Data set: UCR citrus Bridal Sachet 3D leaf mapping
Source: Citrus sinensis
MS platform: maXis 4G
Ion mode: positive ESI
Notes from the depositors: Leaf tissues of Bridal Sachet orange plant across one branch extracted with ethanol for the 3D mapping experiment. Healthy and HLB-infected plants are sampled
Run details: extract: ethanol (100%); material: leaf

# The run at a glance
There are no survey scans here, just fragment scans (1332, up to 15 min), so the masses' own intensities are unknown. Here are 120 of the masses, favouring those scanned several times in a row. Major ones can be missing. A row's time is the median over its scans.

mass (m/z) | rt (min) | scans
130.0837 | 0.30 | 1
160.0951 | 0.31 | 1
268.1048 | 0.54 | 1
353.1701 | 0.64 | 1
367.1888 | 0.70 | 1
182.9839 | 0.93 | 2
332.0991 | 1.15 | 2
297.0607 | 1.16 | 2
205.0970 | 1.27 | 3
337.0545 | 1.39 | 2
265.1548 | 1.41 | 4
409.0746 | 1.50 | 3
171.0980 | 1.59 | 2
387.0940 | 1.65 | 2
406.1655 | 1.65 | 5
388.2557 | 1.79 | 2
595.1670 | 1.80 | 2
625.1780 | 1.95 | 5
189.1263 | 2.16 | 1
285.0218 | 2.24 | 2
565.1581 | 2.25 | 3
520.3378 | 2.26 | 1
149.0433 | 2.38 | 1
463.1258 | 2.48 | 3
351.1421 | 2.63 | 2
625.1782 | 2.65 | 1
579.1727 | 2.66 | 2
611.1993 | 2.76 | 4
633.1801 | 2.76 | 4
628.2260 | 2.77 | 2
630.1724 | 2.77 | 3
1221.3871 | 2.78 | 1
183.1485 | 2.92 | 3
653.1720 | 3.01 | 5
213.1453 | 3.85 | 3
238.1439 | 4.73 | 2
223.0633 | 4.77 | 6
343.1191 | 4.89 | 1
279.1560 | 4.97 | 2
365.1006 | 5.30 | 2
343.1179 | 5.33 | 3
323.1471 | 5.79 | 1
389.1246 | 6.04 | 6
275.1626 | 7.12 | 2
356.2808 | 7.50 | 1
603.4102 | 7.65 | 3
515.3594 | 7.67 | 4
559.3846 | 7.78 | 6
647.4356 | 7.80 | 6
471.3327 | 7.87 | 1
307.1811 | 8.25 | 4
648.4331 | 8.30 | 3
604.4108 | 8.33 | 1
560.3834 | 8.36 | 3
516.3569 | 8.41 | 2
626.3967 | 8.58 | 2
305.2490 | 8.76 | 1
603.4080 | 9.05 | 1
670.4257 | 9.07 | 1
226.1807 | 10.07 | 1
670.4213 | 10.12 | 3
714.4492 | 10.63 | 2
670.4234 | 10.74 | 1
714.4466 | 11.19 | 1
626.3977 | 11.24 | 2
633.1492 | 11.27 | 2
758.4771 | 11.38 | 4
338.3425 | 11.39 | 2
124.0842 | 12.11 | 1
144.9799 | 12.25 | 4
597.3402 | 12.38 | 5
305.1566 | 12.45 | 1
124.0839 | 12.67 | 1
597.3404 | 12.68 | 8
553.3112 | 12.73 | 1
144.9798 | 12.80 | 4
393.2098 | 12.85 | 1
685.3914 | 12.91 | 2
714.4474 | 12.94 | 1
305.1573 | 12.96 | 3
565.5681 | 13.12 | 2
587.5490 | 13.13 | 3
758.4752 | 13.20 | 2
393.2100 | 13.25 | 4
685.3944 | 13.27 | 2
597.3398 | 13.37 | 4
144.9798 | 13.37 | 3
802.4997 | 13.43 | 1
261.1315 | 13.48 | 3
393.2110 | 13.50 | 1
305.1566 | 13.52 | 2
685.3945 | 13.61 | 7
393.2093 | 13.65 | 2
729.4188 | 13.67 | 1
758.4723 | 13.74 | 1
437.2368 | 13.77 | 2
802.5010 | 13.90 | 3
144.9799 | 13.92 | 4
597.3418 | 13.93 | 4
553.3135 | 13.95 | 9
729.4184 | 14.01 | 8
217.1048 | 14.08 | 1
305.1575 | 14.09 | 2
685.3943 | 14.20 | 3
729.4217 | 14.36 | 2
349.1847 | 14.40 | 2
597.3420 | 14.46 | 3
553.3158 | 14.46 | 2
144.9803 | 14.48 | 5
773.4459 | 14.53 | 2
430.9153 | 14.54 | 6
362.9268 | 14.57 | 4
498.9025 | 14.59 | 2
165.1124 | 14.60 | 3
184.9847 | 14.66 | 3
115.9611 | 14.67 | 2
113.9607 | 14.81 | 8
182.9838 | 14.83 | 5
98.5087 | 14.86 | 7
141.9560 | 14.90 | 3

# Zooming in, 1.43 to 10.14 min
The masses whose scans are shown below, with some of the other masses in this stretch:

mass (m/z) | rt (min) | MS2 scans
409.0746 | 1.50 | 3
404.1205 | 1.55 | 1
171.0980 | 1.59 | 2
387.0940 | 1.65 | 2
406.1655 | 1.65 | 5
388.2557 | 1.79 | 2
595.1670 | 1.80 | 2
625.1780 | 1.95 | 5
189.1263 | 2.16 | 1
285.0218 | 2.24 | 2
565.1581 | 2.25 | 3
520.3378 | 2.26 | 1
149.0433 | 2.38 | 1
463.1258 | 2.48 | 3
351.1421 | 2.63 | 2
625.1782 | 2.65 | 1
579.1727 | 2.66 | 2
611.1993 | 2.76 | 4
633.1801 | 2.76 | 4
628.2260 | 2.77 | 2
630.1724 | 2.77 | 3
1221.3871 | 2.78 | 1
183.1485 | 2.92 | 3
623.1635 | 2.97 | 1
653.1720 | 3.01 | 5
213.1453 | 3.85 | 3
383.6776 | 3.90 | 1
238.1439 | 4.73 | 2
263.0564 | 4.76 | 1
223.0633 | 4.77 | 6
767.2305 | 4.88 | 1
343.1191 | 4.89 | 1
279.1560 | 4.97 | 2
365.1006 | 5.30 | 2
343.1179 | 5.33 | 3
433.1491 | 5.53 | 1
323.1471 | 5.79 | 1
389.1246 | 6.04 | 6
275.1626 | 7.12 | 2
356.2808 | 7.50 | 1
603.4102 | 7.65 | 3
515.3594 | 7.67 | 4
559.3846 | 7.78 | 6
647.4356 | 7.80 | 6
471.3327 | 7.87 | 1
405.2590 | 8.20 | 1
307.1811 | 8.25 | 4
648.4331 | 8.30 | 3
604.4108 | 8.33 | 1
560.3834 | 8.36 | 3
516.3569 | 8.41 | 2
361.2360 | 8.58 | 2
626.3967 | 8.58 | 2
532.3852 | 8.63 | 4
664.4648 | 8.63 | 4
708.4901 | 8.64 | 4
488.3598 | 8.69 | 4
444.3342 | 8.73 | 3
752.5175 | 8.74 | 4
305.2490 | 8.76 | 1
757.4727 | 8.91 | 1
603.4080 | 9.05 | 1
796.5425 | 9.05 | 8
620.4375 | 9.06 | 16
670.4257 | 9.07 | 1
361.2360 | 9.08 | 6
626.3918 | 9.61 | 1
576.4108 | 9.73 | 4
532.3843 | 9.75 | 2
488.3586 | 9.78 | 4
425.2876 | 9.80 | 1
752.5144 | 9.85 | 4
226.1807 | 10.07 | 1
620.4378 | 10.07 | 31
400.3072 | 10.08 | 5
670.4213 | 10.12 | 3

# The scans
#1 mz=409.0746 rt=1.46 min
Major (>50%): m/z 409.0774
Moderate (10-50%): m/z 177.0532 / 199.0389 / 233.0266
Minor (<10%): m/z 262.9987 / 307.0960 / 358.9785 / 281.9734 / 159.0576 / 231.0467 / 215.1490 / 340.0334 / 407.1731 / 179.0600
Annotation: Formula C19H15ClF2N2O4 ([M+H]+), rings plus double bonds: 12. No structure assigned.
Peak formulas, by exact mass:
- 177.0532 = C10H9O3+
- 262.9987 = C12H5ClFN2O2+
- 307.0960 = C19H15O4+
- 409.0774 = C19H16ClF2N2O4+ precursor

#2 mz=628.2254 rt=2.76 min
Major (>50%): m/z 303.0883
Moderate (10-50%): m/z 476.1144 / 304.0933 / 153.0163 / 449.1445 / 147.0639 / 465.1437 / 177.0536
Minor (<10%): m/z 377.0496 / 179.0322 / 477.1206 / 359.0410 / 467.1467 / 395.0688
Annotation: Ion formula C28H38NO15+; adduct and structure open. Confidence 1.00.
Peak formulas, by exact mass:
- 147.0639 = C6H11O4+
- 153.0163 = C7H5O4+
- 177.0536 = C10H9O3+
- 179.0322 = C9H7O4+
- 359.0410 = C10H15O14+
- 377.0496 = C17H13O10+

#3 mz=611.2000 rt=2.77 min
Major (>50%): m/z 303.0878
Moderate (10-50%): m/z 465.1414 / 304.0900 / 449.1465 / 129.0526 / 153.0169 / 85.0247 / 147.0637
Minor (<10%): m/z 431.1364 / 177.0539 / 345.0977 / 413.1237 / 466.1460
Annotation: Putatively Hesperidin (C28H34O15, [M+H]+): COc1ccc(C2CC(=O)c3c(O)cc(OC4OC(COC5OC(C)C(O)C(O)C5O)C(O)C(O)C4O)cc3O2)cc1O Could also be Neohesperidin (COc1ccc(C2CC(=O)c3c(O)cc(OC4OC(CO)C(O)C(O)C4OC4OC(C)C(O)C(O)C4O)cc3O2)cc1O). (Phenylpropanoids and polyketides / Flavonoids).
Peak formulas, by exact mass:
- 147.0637 = C6H11O4+
- 153.0169 = C7H5O4+
- 177.0539 = C10H9O3+
- 303.0878 = C16H15O6+
- 345.0977 = C18H17O7+
- 431.1364 = C15H27O14+
- 465.1414 = C22H25O11+

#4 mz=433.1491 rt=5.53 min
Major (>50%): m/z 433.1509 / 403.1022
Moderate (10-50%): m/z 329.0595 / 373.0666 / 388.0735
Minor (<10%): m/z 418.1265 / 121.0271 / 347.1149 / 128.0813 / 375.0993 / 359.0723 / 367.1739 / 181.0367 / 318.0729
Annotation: Likely formula C22H24O9 ([M+H]+, ion C22H25O9+). Confidence 0.92. Class: Flavonoids.
Candidates for C22H24O9 [M+H]+, with the chance of each:
- Agecorynin C, COc1cc(OC)c(-c2cc(=O)c3c(OC)c(OC)c(OC)c(OC)c3o2)cc1OC (0.11)
- COc1cc(-c2oc3c(OC)c(OC)cc(OC)c3c(=O)c2OC)cc(OC)c1OC (0.04)
- none of these (0.85)
Peak formulas, by exact mass:
- 121.0271 = C7H5O2+
- 359.0723 = C18H15O8+ loss of C4H10O
- 403.1022 = C20H19O9+ loss of C2H6
- 433.1509 = C22H25O9+ precursor

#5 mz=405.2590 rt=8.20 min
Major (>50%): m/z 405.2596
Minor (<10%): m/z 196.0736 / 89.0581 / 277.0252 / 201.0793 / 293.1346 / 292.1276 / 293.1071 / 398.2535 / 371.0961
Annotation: Ion formula C22H38NaO5+; adduct and structure open. Another ion of the same compound would help confirm this. Confidence 0.93.
Peak formulas, by exact mass:
- 293.1346 = C14H22NaO5+
- 405.2596 = C22H38NaO5+ precursor

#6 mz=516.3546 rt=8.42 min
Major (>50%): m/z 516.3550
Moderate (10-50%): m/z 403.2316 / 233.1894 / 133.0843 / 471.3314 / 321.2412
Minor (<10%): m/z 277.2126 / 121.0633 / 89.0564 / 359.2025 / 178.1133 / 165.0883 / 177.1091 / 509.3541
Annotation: Ion formula probably C24H54NO8S+. The call may need more than this one scan.

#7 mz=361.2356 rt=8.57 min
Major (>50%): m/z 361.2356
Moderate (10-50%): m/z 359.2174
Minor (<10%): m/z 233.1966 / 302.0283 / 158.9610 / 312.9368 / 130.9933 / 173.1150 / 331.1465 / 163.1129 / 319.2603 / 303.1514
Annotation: Ion formula probably C20H34NaO4+. This scan alone may not settle the call.

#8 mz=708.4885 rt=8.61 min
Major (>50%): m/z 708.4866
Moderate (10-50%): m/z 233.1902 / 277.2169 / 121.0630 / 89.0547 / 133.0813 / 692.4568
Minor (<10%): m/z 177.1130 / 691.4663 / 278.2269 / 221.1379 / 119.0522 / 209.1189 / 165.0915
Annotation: Ion formula probably C36H70NO12+. Confidence 0.69.
Peak formulas, by exact mass:
- 165.0915 = C10H13O2+
- 177.1130 = C8H17O4+
- 221.1379 = C10H21O5+
- 277.2169 = C18H29O2+
- 691.4663 = C36H67O12+ loss of NH3
- 692.4568 = C35H66NO12+ loss of CH4
- 708.4866 = C36H70NO12+ precursor

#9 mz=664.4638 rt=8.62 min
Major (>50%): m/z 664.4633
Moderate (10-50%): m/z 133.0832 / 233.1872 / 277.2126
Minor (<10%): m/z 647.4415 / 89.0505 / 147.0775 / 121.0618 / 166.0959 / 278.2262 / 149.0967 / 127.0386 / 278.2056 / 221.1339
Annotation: Ion formula C34H66NO11+; adduct and structure open. This scan alone may not settle the call.

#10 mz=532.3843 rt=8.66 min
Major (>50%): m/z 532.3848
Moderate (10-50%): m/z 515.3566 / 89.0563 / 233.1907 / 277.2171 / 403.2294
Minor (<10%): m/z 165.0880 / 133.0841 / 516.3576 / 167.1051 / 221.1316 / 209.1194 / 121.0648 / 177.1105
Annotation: [M+NH4]+ of C28H50O8, probably CC(C)(C)CC(C)(C)c1ccc(OCCOCCOCCOCCOCCOCCOCCO)cc1. Confidence 0.72. Class: Benzene and substituted derivatives.
Candidates for C28H50O8 [M+NH4]+, with the chance of each:
- CC(C)(C)CC(C)(C)c1ccc(OCCOCCOCCOCCOCCOCCOCCO)cc1 (0.72)
- CCCCCC(C)(C)c1ccc(OCCOCCOCCOCCOCCOCCOCCO)cc1 (0.04)
- none of these (0.24)
Peak formulas, by exact mass:
- 167.1051 = C10H15O2+
- 221.1316 = C17H17+
- 277.2171 = C18H29O2+ (piece *CCOCCOc1ccc(C(C)(C)CC(C)(C)C)cc1)
- 403.2294 = C20H35O8+ (piece *c1ccc(OCCOCCOCCOCCOCCOCCOCCO)cc1)
- 515.3566 = C28H51O8+ loss of NH3
- 532.3848 = C28H54NO8+ precursor

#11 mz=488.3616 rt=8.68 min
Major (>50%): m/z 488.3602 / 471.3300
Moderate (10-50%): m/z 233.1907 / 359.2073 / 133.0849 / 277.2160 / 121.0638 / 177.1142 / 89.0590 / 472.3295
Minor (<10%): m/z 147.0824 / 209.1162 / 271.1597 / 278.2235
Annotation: Ion formula C26H50NO7+; adduct and structure open. Confidence 0.97. Class: Benzene and substituted derivatives. This scan alone may not settle the call.
Peak formulas, by exact mass:
- 209.1162 = C12H17O3+
- 359.2073 = C18H31O7+
- 471.3300 = C26H47O7+ loss of NH3
- 472.3295 = C25H46NO7+ loss of CH4
- 488.3602 = C26H50NO7+ precursor

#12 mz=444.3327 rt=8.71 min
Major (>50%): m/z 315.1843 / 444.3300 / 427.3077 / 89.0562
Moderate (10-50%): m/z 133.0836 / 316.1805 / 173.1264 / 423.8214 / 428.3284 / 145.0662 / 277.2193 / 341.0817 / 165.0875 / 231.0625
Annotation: Ion formula probably C24H46NO6+. Some main peaks are unassigned, so the spectrum may be mixed.

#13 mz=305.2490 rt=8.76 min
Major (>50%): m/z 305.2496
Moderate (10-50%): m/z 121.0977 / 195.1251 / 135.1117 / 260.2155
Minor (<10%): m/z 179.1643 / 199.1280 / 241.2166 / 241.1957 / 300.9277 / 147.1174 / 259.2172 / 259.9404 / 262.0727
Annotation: Ion formula C20H33O2+; adduct and structure open. This scan alone may not settle the call.

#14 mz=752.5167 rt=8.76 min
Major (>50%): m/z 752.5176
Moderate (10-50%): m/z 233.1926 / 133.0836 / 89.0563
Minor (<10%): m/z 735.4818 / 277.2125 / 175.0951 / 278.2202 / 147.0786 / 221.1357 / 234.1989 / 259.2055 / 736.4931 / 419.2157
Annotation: Ion formula probably C38H74NO13+.

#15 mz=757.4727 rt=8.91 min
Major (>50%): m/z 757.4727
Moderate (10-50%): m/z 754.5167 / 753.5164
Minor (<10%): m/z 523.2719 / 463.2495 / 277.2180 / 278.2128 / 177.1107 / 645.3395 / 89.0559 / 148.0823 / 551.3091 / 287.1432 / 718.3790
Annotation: Ion formula probably C38H70NaO13+. Another ion of the same compound would help confirm this.

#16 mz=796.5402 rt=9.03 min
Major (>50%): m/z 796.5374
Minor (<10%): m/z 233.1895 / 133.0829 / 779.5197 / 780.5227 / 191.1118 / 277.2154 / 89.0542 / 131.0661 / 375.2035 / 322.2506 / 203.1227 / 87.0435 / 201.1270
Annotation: Ion formula probably C40H78NO14+. This scan alone may not settle the call.

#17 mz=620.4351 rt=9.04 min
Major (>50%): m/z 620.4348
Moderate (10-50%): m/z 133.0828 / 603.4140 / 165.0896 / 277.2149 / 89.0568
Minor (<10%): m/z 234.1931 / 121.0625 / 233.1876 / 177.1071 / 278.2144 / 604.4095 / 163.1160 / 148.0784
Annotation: Likely formula C32H58O10 ([M+NH4]+, ion C32H62NO10+).

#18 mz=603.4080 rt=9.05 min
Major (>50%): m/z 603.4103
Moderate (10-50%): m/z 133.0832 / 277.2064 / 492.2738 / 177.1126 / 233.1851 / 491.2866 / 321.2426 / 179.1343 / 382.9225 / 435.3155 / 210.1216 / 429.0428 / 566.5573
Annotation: Ion formula C32H59O10+; adduct and structure open. Another ion of the same compound would help confirm this.

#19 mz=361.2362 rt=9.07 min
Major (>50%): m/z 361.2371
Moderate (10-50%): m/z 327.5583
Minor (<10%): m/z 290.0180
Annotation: Ion formula probably C22H33O4+. This scan alone may not settle the call.

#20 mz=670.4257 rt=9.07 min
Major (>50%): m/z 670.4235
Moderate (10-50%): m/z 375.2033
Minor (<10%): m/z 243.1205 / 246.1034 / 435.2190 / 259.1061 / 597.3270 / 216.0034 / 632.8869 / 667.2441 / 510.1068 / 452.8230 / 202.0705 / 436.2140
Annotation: Candidate ion formulas, none certain: C32H65NO11P+, score 0.12.

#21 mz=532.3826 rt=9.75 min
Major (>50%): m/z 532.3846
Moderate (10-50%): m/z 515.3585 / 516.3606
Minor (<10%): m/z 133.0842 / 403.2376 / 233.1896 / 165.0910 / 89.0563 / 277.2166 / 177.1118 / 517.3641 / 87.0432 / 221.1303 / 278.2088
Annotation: [M+NH4]+ of C28H50O8, probably CC(C)(C)CC(C)(C)c1ccc(OCCOCCOCCOCCOCCOCCOCCO)cc1. Confidence 0.74. Class: Benzene and substituted derivatives.
Candidates for C28H50O8 [M+NH4]+, with the chance of each:
- CC(C)(C)CC(C)(C)c1ccc(OCCOCCOCCOCCOCCOCCOCCO)cc1 (0.74)
- CCCCCC(C)(C)c1ccc(OCCOCCOCCOCCOCCOCCOCCO)cc1 (0.04)
- none of these (0.22)
Peak formulas, by exact mass:
- 87.0432 = C4H7O2+
- 165.0910 = C10H13O2+
- 221.1303 = C17H17+
- 277.2166 = C18H29O2+ (piece *CCOCCOc1ccc(C(C)(C)CC(C)(C)C)cc1)
- 278.2088 = C17H28NO2+
- 515.3585 = C28H51O8+ loss of NH3
- 532.3846 = C28H54NO8+ precursor

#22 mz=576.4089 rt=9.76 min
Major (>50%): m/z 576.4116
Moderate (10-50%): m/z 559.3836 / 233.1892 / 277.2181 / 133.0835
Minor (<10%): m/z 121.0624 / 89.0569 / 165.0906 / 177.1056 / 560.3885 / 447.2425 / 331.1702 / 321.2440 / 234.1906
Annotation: Tentatively Anapoe-X-114, CC(C)(C)CC(C)(C)c1ccc(OCCOCCOCCOCCOCCOCCOCCOCCO)cc1 (C30H54O9, [M+NH4]+). This scan alone may not settle the call. Confidence 0.53.
Candidates for C30H54O9 [M+NH4]+, with the chance of each:
- Anapoe-X-114, CC(C)(C)CC(C)(C)c1ccc(OCCOCCOCCOCCOCCOCCOCCOCCO)cc1 (0.53)
- CCCCCCCCc1ccc(OCCOCCOCCOCCOCCOCCOCCOCCO)cc1 (0.04)
- none of these (0.43)
Peak formulas, by exact mass:
- 165.0906 = C10H13O2+
- 559.3836 = C30H55O9+ loss of NH3
- 576.4116 = C30H58NO9+ precursor

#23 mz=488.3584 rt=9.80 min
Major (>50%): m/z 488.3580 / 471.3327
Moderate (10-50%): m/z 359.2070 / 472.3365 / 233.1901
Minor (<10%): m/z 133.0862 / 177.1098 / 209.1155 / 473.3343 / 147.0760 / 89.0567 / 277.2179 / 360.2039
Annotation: [M+NH4]+ of C26H46O7, probably CC(C)(C)CC(C)(C)c1ccc(OCCOCCOCCOCCOCCOCCO)cc1. Confidence 0.75. Class: Benzene and substituted derivatives.
Candidates for C26H46O7 [M+NH4]+, with the chance of each:
- CC(C)(C)CC(C)(C)c1ccc(OCCOCCOCCOCCOCCOCCO)cc1 (0.75)
- none of these (0.25)
Peak formulas, by exact mass:
- 209.1155 = C12H17O3+
- 359.2070 = C18H31O7+ (piece *c1ccc(OCCOCCOCCOCCOCCOCCO)cc1)
- 471.3327 = C26H47O7+ loss of NH3
- 488.3580 = C26H50NO7+ precursor

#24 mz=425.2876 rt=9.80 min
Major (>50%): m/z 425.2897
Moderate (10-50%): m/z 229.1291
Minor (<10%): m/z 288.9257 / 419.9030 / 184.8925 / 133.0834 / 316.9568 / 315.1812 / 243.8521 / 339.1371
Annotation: Ion formula probably C22H42NaO6+. Another ion of the same compound would help confirm this.

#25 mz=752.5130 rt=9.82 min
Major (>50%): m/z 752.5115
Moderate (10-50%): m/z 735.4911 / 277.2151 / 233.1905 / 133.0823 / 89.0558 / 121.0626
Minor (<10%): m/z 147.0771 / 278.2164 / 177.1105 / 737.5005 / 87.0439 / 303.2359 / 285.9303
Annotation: Ion formula probably C38H74NO13+.

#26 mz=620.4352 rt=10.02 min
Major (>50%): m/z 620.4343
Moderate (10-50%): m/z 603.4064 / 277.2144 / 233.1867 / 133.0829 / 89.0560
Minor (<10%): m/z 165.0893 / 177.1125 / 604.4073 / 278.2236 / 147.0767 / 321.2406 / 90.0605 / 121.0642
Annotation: Tentatively Igepal CA, CC(C)(C)CC(C)(C)c1ccc(OCCOCCOCCOCCOCCOCCOCCOCCOCCO)cc1 (C32H58O10, [M+NH4]+). Confidence 0.57. Class: Benzene and substituted derivatives.
Candidates for C32H58O10 [M+NH4]+, with the chance of each:
- Igepal CA, CC(C)(C)CC(C)(C)c1ccc(OCCOCCOCCOCCOCCOCCOCCOCCOCCO)cc1 (0.57)
- CCCCCCCCc1ccc(OCCOCCOCCOCCOCCOCCOCCOCCOCCO)cc1 (0.13)
- none of these (0.30)
Peak formulas, by exact mass:
- 165.0893 = C10H13O2+
- 177.1125 = C8H17O4+
- 277.2144 = C18H29O2+
- 321.2406 = C20H33O3+
- 603.4064 = C32H59O10+ loss of NH3
- 620.4343 = C32H62NO10+ precursor

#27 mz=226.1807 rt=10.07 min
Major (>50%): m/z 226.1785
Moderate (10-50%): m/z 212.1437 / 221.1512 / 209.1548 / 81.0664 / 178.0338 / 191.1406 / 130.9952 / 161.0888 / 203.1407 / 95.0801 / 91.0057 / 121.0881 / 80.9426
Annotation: Ion formula probably C13H24NO2+. Some main peaks are unassigned, so the spectrum may be mixed.

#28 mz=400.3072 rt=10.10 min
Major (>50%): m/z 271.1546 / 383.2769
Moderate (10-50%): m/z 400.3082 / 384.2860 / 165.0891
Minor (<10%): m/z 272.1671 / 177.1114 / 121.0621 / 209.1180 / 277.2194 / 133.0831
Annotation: Tentatively Triton X-45(n=4), CC(C)(C)CC(C)(C)c1ccc(OCCOCCOCCOCCO)cc1 (C22H38O5, [M+NH4]+). Confidence 0.66.
Candidates for C22H38O5 [M+NH4]+, with the chance of each:
- Triton X-45(n=4), CC(C)(C)CC(C)(C)c1ccc(OCCOCCOCCOCCO)cc1 (0.66)
- CCCCCC(C)(C)c1ccc(OCCOCCOCCOCCO)cc1 (0.03)
- none of these (0.31)
Peak formulas, by exact mass:
- 165.0891 = C10H13O2+
- 209.1180 = C12H17O3+
- 271.1546 = C14H23O5+
- 383.2769 = C22H39O5+ loss of NH3
- 400.3082 = C22H42NO5+ precursor

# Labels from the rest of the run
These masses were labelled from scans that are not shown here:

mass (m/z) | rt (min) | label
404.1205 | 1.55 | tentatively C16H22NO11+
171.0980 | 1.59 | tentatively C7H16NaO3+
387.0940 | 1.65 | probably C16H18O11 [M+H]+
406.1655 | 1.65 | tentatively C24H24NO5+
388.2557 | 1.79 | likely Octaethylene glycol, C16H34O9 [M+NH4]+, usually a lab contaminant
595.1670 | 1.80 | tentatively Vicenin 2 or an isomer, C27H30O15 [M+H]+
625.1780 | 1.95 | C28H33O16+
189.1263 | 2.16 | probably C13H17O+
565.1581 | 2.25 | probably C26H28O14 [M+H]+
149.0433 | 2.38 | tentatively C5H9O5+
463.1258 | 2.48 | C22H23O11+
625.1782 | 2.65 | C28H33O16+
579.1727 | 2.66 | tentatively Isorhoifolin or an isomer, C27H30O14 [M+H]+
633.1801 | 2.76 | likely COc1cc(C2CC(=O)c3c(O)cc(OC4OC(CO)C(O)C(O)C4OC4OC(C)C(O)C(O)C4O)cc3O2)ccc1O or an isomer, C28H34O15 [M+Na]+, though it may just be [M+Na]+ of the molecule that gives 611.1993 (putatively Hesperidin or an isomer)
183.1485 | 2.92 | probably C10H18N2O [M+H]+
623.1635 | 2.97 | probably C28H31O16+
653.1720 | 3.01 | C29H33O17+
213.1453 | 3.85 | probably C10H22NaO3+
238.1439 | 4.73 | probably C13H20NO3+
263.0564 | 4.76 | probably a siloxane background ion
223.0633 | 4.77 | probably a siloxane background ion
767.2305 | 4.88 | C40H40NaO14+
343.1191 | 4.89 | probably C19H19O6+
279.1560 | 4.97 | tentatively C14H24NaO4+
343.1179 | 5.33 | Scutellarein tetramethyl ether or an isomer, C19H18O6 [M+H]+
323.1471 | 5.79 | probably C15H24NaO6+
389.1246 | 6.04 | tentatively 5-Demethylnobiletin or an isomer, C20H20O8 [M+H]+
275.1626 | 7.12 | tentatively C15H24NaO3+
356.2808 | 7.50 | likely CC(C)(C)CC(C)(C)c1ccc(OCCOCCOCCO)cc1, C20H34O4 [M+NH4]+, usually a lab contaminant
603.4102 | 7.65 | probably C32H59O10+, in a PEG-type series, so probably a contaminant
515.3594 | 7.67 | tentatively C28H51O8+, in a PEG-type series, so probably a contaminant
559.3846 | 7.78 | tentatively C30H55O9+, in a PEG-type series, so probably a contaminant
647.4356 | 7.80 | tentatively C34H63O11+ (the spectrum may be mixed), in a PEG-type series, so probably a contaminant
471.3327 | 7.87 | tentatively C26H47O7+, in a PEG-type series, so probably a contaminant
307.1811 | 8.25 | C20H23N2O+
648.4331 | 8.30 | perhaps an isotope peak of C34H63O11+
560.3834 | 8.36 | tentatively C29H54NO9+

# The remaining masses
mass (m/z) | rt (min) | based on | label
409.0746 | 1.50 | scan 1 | probably C19H15ClF2N2O4 [M+H]+
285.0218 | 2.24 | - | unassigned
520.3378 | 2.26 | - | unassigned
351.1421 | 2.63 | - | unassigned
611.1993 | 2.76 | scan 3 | putatively Hesperidin or an isomer, C28H34O15 [M+H]+
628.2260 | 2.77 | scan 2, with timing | probably [M+NH4]+ of the molecule that gives 611.1993 (putatively Hesperidin or an isomer)
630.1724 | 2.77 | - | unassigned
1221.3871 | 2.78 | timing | probably [2M+H]+ of the molecule that gives 611.1993 (putatively Hesperidin or an isomer)
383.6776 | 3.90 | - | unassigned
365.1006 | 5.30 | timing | probably [M+Na]+ of the molecule that gives 343.1179 (Scutellarein tetramethyl ether or an isomer)
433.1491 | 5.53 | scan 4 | probably C22H24O9 [M+H]+
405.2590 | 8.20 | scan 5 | probably C22H38NaO5+
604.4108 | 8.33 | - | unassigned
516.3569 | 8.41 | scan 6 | tentatively C24H54NO8S+
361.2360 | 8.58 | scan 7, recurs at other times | tentatively C20H34NaO4+ (perhaps background, or a peak's tail)
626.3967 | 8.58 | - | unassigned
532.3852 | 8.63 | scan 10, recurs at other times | likely CC(C)(C)CC(C)(C)c1ccc(OCCOCCOCCOCCOCCOCCOCCO)cc1, C28H50O8 [M+NH4]+, usually a lab contaminant (perhaps background, or a peak's tail)
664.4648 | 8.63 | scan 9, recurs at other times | probably C34H66NO11+ (perhaps background, or a peak's tail)
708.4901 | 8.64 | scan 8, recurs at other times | tentatively C36H70NO12+ (perhaps background, or a peak's tail)
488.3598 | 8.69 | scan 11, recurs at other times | probably C26H50NO7+ (perhaps background, or a peak's tail)
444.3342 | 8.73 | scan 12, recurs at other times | tentatively C24H46NO6+ (the spectrum may be mixed) (perhaps background, or a peak's tail)
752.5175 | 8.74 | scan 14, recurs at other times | tentatively C38H74NO13+ (perhaps background, or a peak's tail)
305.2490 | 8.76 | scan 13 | probably C20H33O2+
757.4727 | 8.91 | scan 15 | tentatively C38H70NaO13+
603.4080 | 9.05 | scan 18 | probably C32H59O10+
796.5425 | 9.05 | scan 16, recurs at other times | tentatively C40H78NO14+ (perhaps background, or a peak's tail)
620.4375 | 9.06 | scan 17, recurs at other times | probably C32H58O10 [M+NH4]+ (perhaps background, or a peak's tail)
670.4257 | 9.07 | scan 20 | unassigned
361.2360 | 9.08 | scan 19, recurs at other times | tentatively C22H33O4+ (perhaps background, or a peak's tail)
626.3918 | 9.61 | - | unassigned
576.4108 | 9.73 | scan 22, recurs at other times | tentatively Anapoe-X-114, C30H54O9 [M+NH4]+, usually a lab contaminant (perhaps background, or a peak's tail)
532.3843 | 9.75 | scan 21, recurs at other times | likely CC(C)(C)CC(C)(C)c1ccc(OCCOCCOCCOCCOCCOCCOCCO)cc1, C28H50O8 [M+NH4]+, usually a lab contaminant (perhaps background, or a peak's tail)
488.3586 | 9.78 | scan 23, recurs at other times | likely CC(C)(C)CC(C)(C)c1ccc(OCCOCCOCCOCCOCCOCCO)cc1, C26H46O7 [M+NH4]+, usually a lab contaminant (perhaps background, or a peak's tail)
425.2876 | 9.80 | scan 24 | tentatively C22H42NaO6+
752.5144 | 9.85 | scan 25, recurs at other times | tentatively C38H74NO13+ (perhaps background, or a peak's tail)
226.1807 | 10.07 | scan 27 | tentatively C13H24NO2+ (the spectrum may be mixed)
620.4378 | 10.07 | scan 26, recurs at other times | tentatively Igepal CA, C32H58O10 [M+NH4]+, usually a lab contaminant (perhaps background, or a peak's tail)
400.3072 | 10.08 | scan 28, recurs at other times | tentatively Triton X-45(n=4), C22H38O5 [M+NH4]+, usually a lab contaminant (perhaps background, or a peak's tail)
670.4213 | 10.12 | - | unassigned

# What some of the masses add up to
- At 2.76 min, 3 masses probably come from one molecule, putatively Hesperidin or an isomer (C28H34O15): 611.1993 [M+H]+, 628.2260 [M+NH4]+ and 1221.3871 [2M+H]+.
- At 5.33 min, 2 masses probably come from one molecule, Scutellarein tetramethyl ether or an isomer (C19H18O6): 343.1179 [M+H]+ and 365.1006 [M+Na]+.